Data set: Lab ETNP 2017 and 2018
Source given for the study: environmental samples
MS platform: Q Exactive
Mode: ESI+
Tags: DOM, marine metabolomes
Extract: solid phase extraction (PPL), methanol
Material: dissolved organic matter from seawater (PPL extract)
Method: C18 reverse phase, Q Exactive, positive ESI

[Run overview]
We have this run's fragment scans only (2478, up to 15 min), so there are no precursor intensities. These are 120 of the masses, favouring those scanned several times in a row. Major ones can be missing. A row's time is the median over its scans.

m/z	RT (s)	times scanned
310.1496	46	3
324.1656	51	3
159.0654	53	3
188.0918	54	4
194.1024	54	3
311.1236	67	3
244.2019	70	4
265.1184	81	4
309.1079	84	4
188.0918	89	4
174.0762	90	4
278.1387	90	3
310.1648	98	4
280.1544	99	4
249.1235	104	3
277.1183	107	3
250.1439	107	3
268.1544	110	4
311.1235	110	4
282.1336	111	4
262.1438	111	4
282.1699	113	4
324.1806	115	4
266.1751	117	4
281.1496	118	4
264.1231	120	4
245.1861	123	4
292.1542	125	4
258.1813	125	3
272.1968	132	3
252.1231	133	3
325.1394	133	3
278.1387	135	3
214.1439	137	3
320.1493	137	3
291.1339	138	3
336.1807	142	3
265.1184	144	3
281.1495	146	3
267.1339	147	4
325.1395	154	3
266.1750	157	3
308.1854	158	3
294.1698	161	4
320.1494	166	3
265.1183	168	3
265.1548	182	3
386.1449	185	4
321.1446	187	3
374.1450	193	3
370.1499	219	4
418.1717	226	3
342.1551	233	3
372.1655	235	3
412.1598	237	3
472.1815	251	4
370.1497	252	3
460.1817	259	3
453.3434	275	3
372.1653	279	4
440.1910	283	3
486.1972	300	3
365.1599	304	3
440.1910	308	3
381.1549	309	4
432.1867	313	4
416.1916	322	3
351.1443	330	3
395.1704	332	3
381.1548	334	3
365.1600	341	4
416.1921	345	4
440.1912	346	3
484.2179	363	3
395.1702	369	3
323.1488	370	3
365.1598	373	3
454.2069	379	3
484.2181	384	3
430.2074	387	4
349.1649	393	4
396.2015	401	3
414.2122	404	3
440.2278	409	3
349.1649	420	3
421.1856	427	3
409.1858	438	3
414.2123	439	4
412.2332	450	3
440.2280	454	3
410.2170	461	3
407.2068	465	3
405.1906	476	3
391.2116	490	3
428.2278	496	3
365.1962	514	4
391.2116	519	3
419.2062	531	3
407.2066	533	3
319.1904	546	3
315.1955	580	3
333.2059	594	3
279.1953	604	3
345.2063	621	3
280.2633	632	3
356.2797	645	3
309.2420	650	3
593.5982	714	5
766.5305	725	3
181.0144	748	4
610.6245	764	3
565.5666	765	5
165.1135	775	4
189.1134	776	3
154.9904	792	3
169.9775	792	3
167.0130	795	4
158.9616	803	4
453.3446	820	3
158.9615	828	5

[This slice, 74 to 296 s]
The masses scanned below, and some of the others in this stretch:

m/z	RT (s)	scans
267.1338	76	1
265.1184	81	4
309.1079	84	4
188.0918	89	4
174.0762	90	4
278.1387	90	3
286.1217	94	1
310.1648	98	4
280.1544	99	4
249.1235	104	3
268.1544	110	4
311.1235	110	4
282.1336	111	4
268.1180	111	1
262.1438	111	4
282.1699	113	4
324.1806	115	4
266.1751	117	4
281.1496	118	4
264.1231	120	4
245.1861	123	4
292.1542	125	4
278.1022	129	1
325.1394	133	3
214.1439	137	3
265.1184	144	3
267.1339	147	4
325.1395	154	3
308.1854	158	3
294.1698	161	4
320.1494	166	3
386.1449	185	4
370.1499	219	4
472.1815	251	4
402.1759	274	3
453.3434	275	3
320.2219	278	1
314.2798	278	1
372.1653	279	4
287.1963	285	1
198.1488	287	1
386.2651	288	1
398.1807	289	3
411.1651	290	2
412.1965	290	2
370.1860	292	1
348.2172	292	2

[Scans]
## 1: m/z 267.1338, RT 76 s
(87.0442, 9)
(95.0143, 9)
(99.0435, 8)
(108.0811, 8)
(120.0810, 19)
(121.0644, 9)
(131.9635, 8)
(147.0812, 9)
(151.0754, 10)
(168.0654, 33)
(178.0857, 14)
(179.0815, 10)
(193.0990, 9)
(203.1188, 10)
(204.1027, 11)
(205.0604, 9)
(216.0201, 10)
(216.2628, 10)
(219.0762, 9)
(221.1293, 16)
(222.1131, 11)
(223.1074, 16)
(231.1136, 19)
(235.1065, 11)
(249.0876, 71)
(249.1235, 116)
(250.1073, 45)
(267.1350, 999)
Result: Ion C13H19N2O4+, likely [M+H]+ of C13H18N2O4; structure open. (p = 0.71).
Peak assignments:
  87.0442 C4H7O2+
  99.0435 C5H7O2+
  108.0811 C7H10N+
  120.0810 C8H10N+
  121.0644 C8H9O+
  147.0812 C10H11O+
  151.0754 C9H11O2+
  168.0654 C8H10NO3+ loss of C5H9NO
  178.0857 C10H12NO2+ loss of C3H7NO2
  179.0815 C9H11N2O2+ loss of C4H8O2
  203.1188 C12H15N2O+ loss of CH2O2 + H2O
  204.1027 C12H14NO2+ loss of CH5NO2
  205.0604 C10H9N2O3+
  219.0762 C11H11N2O3+
  221.1293 C12H17N2O2+ loss of CH2O2
  222.1131 C12H16NO3+ loss of CH3NO
  223.1074 C11H15N2O3+ loss of C2H4O
  231.1136 C13H15N2O2+ loss of 2 H2O
  235.1065 C12H15N2O3+ loss of CH4O
  249.1235 C13H17N2O3+ loss of H2O
  250.1073 C13H16NO4+ loss of NH3
  267.1350 C13H19N2O4+ (precursor)

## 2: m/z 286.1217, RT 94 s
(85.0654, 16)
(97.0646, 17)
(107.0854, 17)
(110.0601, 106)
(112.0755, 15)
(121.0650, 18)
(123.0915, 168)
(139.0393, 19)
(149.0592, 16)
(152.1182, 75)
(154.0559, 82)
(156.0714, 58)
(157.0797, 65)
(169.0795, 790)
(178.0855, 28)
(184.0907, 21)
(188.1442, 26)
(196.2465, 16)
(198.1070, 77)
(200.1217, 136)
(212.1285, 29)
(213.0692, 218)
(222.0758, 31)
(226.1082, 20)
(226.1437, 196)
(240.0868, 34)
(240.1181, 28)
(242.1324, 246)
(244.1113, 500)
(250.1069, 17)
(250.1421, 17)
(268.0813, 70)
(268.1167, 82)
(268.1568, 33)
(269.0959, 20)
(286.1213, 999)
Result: Ion C12H20N3O3S+, likely [M+H]+ of C12H19N3O3S; structure open. (p = 0.80).
Peak assignments:
  110.0601 C6H8NO+
  123.0915 C7H11N2+
  152.1182 C8H14N3+
  154.0559 C7H10N2S+•
  157.0797 C7H13N2S+
  169.0795 C8H13N2S+
  200.1217 C9H18N3S+ loss of C3H2O3
  213.0692 C9H13N2O2S+ loss of C3H7NO
  226.1437 C12H20NO3+ loss of N2S
  242.1324 C11H20N3OS+ loss of CO2
  244.1113 C10H18N3O2S+ loss of C2H2O
  286.1213 C12H20N3O3S+ (precursor)
Candidates for C12H19N3O3S [M+H]+, with the chance of each:
  0.20 CSc1c(CC(C(=O)[O-])N(C)C(C)=O)[n+](C)cn1C (in silico)
  0.80 something else

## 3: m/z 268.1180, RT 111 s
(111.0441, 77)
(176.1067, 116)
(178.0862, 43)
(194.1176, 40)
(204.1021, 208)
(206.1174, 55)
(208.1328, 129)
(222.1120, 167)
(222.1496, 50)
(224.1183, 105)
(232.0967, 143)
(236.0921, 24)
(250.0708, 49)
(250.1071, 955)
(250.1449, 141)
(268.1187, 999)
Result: Ion C13H18NO5+, likely [M+H]+ of C13H17NO5; structure open. (p = 0.95).
Peak assignments:
  111.0441 C6H7O2+
  176.1067 C11H14NO+ loss of C2H4O4
  178.0862 C10H12NO2+ loss of C3H6O3
  194.1176 C11H16NO2+ loss of C2H2O3
  204.1021 C12H14NO2+ loss of CH2O2 + H2O
  206.1174 C12H16NO2+ loss of CH2O3
  222.1120 C12H16NO3+ loss of CH2O2
  232.0967 C13H14NO3+ loss of 2 H2O
  250.1071 C13H16NO4+ loss of H2O
  268.1187 C13H18NO5+ (precursor)

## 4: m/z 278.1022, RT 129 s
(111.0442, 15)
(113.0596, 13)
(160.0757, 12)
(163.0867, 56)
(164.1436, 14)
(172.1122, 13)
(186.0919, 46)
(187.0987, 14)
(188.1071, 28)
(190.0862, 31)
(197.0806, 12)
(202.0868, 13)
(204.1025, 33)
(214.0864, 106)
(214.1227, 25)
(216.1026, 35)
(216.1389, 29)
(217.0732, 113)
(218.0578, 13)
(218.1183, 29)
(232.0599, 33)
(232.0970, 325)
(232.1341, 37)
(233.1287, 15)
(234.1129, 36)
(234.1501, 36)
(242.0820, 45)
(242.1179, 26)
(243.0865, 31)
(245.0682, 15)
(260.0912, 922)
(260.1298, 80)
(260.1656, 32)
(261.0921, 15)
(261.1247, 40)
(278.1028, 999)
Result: Composition C14H16NO5+; not identified further. (p = 0.99).
Peak assignments:
  186.0919 C12H12NO+ loss of C2H4O4
  214.0864 C13H12NO2+ loss of CH2O2 + H2O
  217.0732 C12H11NO3+•
  232.0970 C13H14NO3+ loss of CH2O2
  242.0820 C14H12NO3+ loss of 2 H2O
  260.0912 C14H14NO4+ loss of H2O
  278.1028 C14H16NO5+ (precursor)

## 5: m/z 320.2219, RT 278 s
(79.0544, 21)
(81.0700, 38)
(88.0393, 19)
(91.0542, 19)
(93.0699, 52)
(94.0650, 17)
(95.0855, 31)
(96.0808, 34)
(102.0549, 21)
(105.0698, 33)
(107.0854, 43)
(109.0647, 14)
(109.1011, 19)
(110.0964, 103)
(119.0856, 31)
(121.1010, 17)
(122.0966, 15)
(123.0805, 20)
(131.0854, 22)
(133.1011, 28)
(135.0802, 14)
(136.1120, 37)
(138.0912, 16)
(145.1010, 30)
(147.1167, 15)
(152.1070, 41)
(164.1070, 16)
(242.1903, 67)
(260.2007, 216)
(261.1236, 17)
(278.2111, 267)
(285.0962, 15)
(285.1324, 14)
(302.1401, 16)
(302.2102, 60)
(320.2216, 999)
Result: Composition C19H30NO3+; not identified further. (p = 1.00).
Peak assignments:
  79.0544 C6H7+
  81.0700 C6H9+
  88.0393 C3H6NO2+
  91.0542 C7H7+
  93.0699 C7H9+
  94.0650 C6H8N+
  95.0855 C7H11+
  96.0808 C6H10N+
  102.0549 C4H8NO2+
  105.0698 C8H9+
  107.0854 C8H11+
  109.0647 C7H9O+
  109.1011 C8H13+
  110.0964 C7H12N+
  119.0856 C9H11+
  121.1010 C9H13+
  122.0966 C8H12N+
  123.0805 C8H11O+
  131.0854 C10H11+
  133.1011 C10H13+
  135.0802 C9H11O+
  136.1120 C9H14N+
  138.0912 C8H12NO+
  145.1010 C11H13+
  147.1167 C11H15+
  152.1070 C9H14NO+
  164.1070 C10H14NO+
  242.1903 C17H24N+ loss of C2H6O3
  260.2007 C17H26NO+ loss of C2H4O2
  278.2111 C17H28NO2+ loss of C2H2O
  302.2102 C19H28NO2+ loss of H2O
  320.2216 C19H30NO3+ (precursor)

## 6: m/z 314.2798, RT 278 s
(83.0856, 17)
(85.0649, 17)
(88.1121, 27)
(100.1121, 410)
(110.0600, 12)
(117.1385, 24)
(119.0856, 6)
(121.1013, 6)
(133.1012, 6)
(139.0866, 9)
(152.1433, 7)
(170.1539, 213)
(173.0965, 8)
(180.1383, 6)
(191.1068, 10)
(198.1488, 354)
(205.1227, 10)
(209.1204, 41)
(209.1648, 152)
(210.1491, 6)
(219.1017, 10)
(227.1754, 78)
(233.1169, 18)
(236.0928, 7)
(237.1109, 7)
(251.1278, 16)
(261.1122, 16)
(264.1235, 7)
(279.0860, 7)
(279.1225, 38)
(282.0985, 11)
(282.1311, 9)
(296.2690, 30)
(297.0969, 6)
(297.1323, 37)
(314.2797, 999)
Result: Ion C17H36N3O2+, likely [M+H]+ of C17H35N3O2; structure open. (p = 0.96).
Peak assignments:
  83.0856 C6H11+
  85.0649 C5H9O+
  88.1121 C5H14N+
  100.1121 C6H14N+
  117.1385 C6H17N2+
  170.1539 C10H20NO+
  198.1488 C11H20NO2+
  227.1754 C12H23N2O2+ loss of C5H13N
  296.2690 C17H34N3O+ loss of H2O
  314.2797 C17H36N3O2+ (precursor)
Candidates for C17H35N3O2 [M+H]+, with the chance of each:
  0.20 CCCCCNC(=O)CCCCC(=O)NCCCCCCN (in silico)
  0.80 something else

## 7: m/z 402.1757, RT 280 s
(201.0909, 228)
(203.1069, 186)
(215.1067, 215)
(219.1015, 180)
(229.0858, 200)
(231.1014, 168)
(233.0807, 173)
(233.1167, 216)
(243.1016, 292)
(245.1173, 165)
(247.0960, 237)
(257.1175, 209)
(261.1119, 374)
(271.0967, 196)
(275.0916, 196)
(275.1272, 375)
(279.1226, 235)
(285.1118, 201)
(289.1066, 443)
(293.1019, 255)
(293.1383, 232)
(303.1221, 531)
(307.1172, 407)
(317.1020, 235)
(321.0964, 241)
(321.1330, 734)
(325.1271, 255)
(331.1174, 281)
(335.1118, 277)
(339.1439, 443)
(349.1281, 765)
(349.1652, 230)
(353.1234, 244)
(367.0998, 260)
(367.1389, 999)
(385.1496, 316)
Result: Ion C18H28NO9+, likely [M+NH4]+ of C18H24O9; structure open. (p = 0.97).
Peak assignments:
  201.0909 C13H13O2+
  203.1069 C13H15O2+
  215.1067 C14H15O2+
  219.1015 C13H15O3+
  233.1167 C14H17O3+
  243.1016 C15H15O3+
  245.1173 C15H17O3+
  257.1175 C16H17O3+
  261.1119 C15H17O4+
  271.0967 C16H15O4+
  275.0916 C15H15O5+
  275.1272 C16H19O4+
  279.1226 C15H19O5+
  285.1118 C17H17O4+
  289.1066 C16H17O5+
  293.1019 C15H17O6+
  293.1383 C16H21O5+
  303.1221 C17H19O5+
  307.1172 C16H19O6+
  317.1020 C17H17O6+
  321.0964 C16H17O7+
  321.1330 C17H21O6+
  325.1271 C16H21O7+ loss of C2H7NO2
  331.1174 C18H19O6+
  335.1118 C17H19O7+
  339.1439 C17H23O7+ loss of CH5NO2
  349.1281 C18H21O7+ loss of 2 H2O + NH3
  353.1234 C17H21O8+
  367.1389 C18H23O8+ loss of H2O + NH3
  385.1496 C18H25O9+ loss of NH3

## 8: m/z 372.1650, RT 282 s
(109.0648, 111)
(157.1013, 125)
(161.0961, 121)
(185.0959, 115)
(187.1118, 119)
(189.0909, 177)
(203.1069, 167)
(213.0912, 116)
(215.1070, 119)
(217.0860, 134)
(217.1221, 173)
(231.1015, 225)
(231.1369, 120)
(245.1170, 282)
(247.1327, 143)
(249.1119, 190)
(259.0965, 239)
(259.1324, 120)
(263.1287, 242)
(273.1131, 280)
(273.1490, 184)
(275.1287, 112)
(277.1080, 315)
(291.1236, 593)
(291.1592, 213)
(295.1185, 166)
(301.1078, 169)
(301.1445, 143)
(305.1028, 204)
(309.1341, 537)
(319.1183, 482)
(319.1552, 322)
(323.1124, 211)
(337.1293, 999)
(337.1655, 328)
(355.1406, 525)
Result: Ion C17H26NO8+, likely [M+NH4]+ of C17H22O8; structure open. (p = 0.98).
Peak assignments:
  109.0648 C7H9O+
  157.1013 C12H13+
  161.0961 C11H13O+
  185.0959 C13H13O+
  187.1118 C13H15O+
  189.0909 C12H13O2+
  203.1069 C13H15O2+
  213.0912 C14H13O2+
  215.1070 C14H15O2+
  217.1221 C14H17O2+
  231.1015 C14H15O3+
  231.1369 C15H19O2+
  245.1170 C15H17O3+
  247.1327 C15H19O3+
  249.1119 C14H17O4+
  259.0965 C15H15O4+
  259.1324 C16H19O3+
  263.1287 C15H19O4+
  273.1131 C16H17O4+
  275.1287 C16H19O4+
  277.1080 C15H17O5+
  291.1236 C16H19O5+
  295.1185 C15H19O6+ loss of C2H7NO2
  301.1078 C17H17O5+
  305.1028 C16H17O6+
  309.1341 C16H21O6+ loss of CH5NO2
  319.1183 C17H19O6+ loss of 2 H2O + NH3
  323.1124 C16H19O7+
  337.1293 C17H21O7+ loss of H2O + NH3

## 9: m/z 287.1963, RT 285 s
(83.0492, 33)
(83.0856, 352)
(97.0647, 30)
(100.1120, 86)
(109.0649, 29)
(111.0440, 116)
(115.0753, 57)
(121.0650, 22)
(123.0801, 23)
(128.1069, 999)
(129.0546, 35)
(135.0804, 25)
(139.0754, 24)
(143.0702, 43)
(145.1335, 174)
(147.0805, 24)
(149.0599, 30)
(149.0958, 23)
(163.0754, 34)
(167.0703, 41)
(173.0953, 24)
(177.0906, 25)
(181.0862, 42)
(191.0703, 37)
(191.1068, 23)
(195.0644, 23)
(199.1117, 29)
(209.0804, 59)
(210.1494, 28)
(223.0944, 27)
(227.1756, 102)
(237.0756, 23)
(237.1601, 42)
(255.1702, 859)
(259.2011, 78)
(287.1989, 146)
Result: Composition C14H27N2O4+; not identified further. (p = 1.00).
Peak assignments:
  83.0856 C6H11+
  100.1120 C6H14N+
  111.0440 C6H7O2+
  115.0753 C6H11O2+
  128.1069 C7H14NO+
  143.0702 C7H11O3+
  145.1335 C7H17N2O+
  227.1756 C12H23N2O2+ loss of C2H4O2
  237.1601 C13H21N2O2+
  255.1702 C13H23N2O3+ loss of CH4O
  259.2011 C13H27N2O3+ loss of CO
  287.1989 C14H27N2O4+ (precursor)

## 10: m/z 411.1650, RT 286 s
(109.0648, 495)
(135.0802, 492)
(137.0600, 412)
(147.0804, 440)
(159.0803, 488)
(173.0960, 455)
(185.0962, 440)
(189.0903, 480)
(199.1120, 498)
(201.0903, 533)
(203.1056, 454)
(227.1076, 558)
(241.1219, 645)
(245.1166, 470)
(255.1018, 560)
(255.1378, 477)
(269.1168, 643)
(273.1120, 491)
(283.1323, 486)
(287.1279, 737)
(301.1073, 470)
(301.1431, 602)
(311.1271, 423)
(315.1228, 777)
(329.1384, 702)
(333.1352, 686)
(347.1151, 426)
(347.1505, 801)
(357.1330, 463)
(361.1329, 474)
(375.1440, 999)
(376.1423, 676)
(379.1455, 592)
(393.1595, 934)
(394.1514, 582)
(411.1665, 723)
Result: Ion C20H27O9+, likely [M+H]+ of C20H26O9; structure open. (p = 0.96).
Peak assignments:
  109.0648 C7H9O+
  135.0802 C9H11O+
  137.0600 C8H9O2+
  147.0804 C10H11O+
  159.0803 C11H11O+
  173.0960 C12H13O+
  185.0962 C13H13O+
  189.0903 C12H13O2+
  199.1120 C14H15O+
  201.0903 C13H13O2+
  203.1056 C13H15O2+
  227.1076 C15H15O2+
  241.1219 C16H17O2+
  245.1166 C15H17O3+
  255.1378 C17H19O2+
  269.1168 C17H17O3+
  273.1120 C16H17O4+
  283.1323 C18H19O3+
  287.1279 C17H19O4+
  301.1073 C17H17O5+
  301.1431 C18H21O4+
  311.1271 C19H19O4+
  315.1228 C18H19O5+
  329.1384 C19H21O5+
  347.1505 C19H23O6+ loss of CH2O2 + H2O
  357.1330 C20H21O6+ loss of 3 H2O
  375.1440 C20H23O7+ loss of 2 H2O
  411.1665 C20H27O9+ (precursor)

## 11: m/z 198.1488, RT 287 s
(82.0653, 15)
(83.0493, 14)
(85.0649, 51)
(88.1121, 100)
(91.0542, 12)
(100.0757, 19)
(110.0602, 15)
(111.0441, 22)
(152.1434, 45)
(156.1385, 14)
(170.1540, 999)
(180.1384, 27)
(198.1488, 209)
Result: Composition C11H20NO2+; not identified further. (p = 1.00).
Peak assignments:
  85.0649 C5H9O+
  88.1121 C5H14N+
  152.1434 C10H18N+ loss of CH2O2
  170.1540 C10H20NO+ loss of CO
  198.1488 C11H20NO2+ (precursor)

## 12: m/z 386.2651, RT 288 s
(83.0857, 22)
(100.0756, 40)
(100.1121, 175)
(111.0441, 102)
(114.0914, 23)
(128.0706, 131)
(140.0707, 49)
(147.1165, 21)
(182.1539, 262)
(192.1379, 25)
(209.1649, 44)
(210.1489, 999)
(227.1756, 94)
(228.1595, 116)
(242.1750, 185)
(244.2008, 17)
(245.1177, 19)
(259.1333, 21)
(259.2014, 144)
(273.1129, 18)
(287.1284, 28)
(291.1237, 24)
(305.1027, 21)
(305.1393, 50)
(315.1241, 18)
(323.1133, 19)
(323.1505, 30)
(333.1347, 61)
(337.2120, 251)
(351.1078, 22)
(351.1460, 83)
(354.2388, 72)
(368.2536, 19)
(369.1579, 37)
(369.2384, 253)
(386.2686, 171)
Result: Ion C19H36N3O5+, likely [M+H]+ of C19H35N3O5; structure open. (p = 0.91).
Peak assignments:
  100.0756 C5H10NO+
  100.1121 C6H14N+
  111.0441 C6H7O2+
  128.0706 C6H10NO2+
  140.0707 C7H10NO2+
  182.1539 C11H20NO+
  209.1649 C12H21N2O+
  210.1489 C12H20NO2+
  227.1756 C12H23N2O2+
  228.1595 C12H22NO3+
  242.1750 C13H24NO3+
  259.2014 C13H27N2O3+
  337.2120 C18H29N2O4+
  354.2388 C18H32N3O4+ loss of CH4O
  369.2384 C19H33N2O5+ loss of NH3
  386.2686 C19H36N3O5+ (precursor)

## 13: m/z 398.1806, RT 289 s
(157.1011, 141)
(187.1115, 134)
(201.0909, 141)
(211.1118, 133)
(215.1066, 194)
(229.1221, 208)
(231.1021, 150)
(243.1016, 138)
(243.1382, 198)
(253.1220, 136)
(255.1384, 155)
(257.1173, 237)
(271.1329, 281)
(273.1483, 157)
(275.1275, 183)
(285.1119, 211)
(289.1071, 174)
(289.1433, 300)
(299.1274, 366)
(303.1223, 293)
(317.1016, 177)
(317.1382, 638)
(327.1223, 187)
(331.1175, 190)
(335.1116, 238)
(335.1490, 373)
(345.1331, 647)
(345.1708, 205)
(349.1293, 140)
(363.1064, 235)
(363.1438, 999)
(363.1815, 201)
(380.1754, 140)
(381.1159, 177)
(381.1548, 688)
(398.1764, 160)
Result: Ion C19H28NO8+, likely [M+NH4]+ of C19H24O8; structure open. (p = 0.98).
Peak assignments:
  157.1011 C12H13+
  187.1115 C13H15O+
  201.0909 C13H13O2+
  211.1118 C15H15O+
  215.1066 C14H15O2+
  229.1221 C15H17O2+
  231.1021 C14H15O3+
  243.1382 C16H19O2+
  253.1220 C17H17O2+
  255.1384 C17H19O2+
  257.1173 C16H17O3+
  271.1329 C17H19O3+
  273.1483 C17H21O3+
  275.1275 C16H19O4+
  285.1119 C17H17O4+
  289.1071 C16H17O5+
  289.1433 C17H21O4+
  299.1274 C18H19O4+
  303.1223 C17H19O5+
  317.1016 C17H17O6+
  317.1382 C18H21O5+
  327.1223 C19H19O5+
  331.1175 C18H19O6+
  335.1116 C17H19O7+
  335.1490 C18H23O6+ loss of CH5NO2
  345.1331 C19H21O6+ loss of 2 H2O + NH3
  349.1293 C18H21O7+
  363.1438 C19H23O7+ loss of H2O + NH3
  381.1548 C19H25O8+ loss of NH3
  398.1764 C19H28NO8+ (precursor)

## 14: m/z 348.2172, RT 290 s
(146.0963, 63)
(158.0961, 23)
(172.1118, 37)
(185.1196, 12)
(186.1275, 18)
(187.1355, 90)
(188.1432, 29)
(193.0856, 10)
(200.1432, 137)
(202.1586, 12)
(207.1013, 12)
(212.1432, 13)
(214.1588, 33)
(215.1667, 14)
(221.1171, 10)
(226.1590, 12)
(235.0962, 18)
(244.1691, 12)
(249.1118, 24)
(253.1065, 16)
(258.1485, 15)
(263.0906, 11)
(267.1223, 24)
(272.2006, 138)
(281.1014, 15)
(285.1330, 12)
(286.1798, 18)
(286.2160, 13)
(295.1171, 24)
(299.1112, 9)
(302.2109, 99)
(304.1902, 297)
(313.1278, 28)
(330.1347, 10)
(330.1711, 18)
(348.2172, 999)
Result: Ion C20H30NO4+, likely [M+H]+ of C20H29NO4; structure open. (p = 0.72).
Peak assignments:
  146.0963 C10H12N+
  158.0961 C11H12N+
  172.1118 C12H14N+
  186.1275 C13H16N+
  187.1355 C13H17N+•
  188.1432 C13H18N+
  200.1432 C14H18N+
  207.1013 C12H15O3+
  212.1432 C15H18N+
  214.1588 C15H20N+
  235.0962 C13H15O4+
  244.1691 C16H22NO+
  249.1118 C14H17O4+ loss of C6H13N
  258.1485 C16H20NO2+ loss of C4H10O2
  272.2006 C18H26NO+ loss of C2H4O3
  286.1798 C18H24NO2+ loss of C2H6O2
  286.2160 C19H28NO+ loss of CH2O3
  302.2109 C19H28NO2+ loss of CH2O2
  304.1902 C18H26NO3+ loss of C2H4O
  348.2172 C20H30NO4+ (precursor)

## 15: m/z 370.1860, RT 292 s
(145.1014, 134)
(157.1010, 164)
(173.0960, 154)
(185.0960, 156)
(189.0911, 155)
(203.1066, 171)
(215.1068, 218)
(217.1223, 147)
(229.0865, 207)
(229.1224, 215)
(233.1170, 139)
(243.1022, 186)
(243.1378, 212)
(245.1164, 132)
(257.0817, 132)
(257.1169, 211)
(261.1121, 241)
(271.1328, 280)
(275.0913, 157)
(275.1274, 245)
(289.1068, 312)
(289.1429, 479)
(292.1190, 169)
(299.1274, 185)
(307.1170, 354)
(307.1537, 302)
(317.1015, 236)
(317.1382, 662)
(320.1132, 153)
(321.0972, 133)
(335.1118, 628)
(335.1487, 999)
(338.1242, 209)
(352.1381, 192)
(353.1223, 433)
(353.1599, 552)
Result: Ion C18H28NO7+, likely [M+NH4]+ of C18H24O7; structure open. (p = 0.98).
Peak assignments:
  145.1014 C11H13+
  157.1010 C12H13+
  173.0960 C12H13O+
  185.0960 C13H13O+
  189.0911 C12H13O2+
  203.1066 C13H15O2+
  217.1223 C14H17O2+
  229.1224 C15H17O2+
  233.1170 C14H17O3+
  243.1022 C15H15O3+
  243.1378 C16H19O2+
  245.1164 C15H17O3+
  257.0817 C15H13O4+
  257.1169 C16H17O3+
  261.1121 C15H17O4+
  271.1328 C17H19O3+
  275.0913 C15H15O5+
  275.1274 C16H19O4+
  289.1068 C16H17O5+
  289.1429 C17H21O4+
  292.1190 C15H18NO5+
  299.1274 C18H19O4+
  307.1170 C16H19O6+
  307.1537 C17H23O5+ loss of CH5NO2
  317.1382 C18H21O5+ loss of 2 H2O + NH3
  335.1487 C18H23O6+ loss of H2O + NH3
  353.1599 C18H25O7+ loss of NH3

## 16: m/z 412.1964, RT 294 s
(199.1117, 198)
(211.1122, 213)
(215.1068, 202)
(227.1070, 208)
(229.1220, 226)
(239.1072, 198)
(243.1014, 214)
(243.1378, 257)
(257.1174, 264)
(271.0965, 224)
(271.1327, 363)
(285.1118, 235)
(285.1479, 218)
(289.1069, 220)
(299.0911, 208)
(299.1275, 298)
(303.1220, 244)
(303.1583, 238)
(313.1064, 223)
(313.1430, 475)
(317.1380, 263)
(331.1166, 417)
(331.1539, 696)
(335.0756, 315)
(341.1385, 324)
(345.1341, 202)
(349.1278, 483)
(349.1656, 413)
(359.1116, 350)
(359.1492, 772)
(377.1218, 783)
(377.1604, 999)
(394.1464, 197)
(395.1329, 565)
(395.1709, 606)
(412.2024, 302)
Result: Ion C20H30NO8+, likely [M+NH4]+ of C20H26O8; structure open. (p = 0.95).
Peak assignments:
  199.1117 C14H15O+
  211.1122 C15H15O+
  215.1068 C14H15O2+
  229.1220 C15H17O2+
  243.1378 C16H19O2+
  271.1327 C17H19O3+
  285.1118 C17H17O4+
  285.1479 C18H21O3+
  299.0911 C17H15O5+
  299.1275 C18H19O4+
  303.1220 C17H19O5+
  303.1583 C18H23O4+
  313.1064 C18H17O5+
  313.1430 C19H21O4+
  317.1380 C18H21O5+
  331.1166 C18H19O6+
  331.1539 C19H23O5+
  341.1385 C20H21O5+
  345.1341 C19H21O6+
  349.1278 C18H21O7+
  349.1656 C19H25O6+ loss of CH5NO2
  359.1492 C20H23O6+ loss of 2 H2O + NH3
  377.1604 C20H25O7+ loss of H2O + NH3
  395.1709 C20H27O8+ loss of NH3

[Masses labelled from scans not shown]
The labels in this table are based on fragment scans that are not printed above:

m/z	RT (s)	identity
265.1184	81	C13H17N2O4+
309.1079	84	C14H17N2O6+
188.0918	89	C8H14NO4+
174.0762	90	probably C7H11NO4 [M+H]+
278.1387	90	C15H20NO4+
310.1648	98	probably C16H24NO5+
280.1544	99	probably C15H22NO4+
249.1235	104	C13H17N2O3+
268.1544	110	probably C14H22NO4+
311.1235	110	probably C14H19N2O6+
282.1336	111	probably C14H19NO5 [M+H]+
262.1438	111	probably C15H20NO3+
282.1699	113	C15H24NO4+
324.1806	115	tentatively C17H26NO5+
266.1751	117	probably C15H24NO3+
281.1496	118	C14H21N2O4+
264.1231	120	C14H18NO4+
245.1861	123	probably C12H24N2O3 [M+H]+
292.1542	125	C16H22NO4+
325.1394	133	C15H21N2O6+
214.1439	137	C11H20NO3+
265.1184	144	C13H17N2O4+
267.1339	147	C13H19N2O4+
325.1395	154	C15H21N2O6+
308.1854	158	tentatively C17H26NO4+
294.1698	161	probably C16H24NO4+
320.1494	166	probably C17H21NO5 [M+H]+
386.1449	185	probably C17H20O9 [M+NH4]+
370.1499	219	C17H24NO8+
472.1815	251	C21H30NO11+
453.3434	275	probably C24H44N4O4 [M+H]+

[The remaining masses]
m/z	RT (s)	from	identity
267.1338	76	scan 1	probably C13H18N2O4 [M+H]+
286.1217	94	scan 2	probably C12H19N3O3S [M+H]+
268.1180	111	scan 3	probably C13H17NO5 [M+H]+
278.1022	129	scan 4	C14H16NO5+
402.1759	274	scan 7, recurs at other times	probably C18H24O9 [M+NH4]+ (perhaps background, or a peak's tail)
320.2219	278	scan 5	C19H30NO3+
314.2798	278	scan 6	probably C17H35N3O2 [M+H]+
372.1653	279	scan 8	probably C17H22O8 [M+NH4]+
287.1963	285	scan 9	C14H27N2O4+
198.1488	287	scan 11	C11H20NO2+
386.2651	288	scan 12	probably C19H35N3O5 [M+H]+
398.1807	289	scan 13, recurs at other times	probably C19H24O8 [M+NH4]+ (perhaps background, or a peak's tail)
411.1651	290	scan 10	probably C20H26O9 [M+H]+
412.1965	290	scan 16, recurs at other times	probably C20H26O8 [M+NH4]+ (perhaps background, or a peak's tail)
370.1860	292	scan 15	probably C18H24O7 [M+NH4]+
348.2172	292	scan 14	probably C20H29NO4 [M+H]+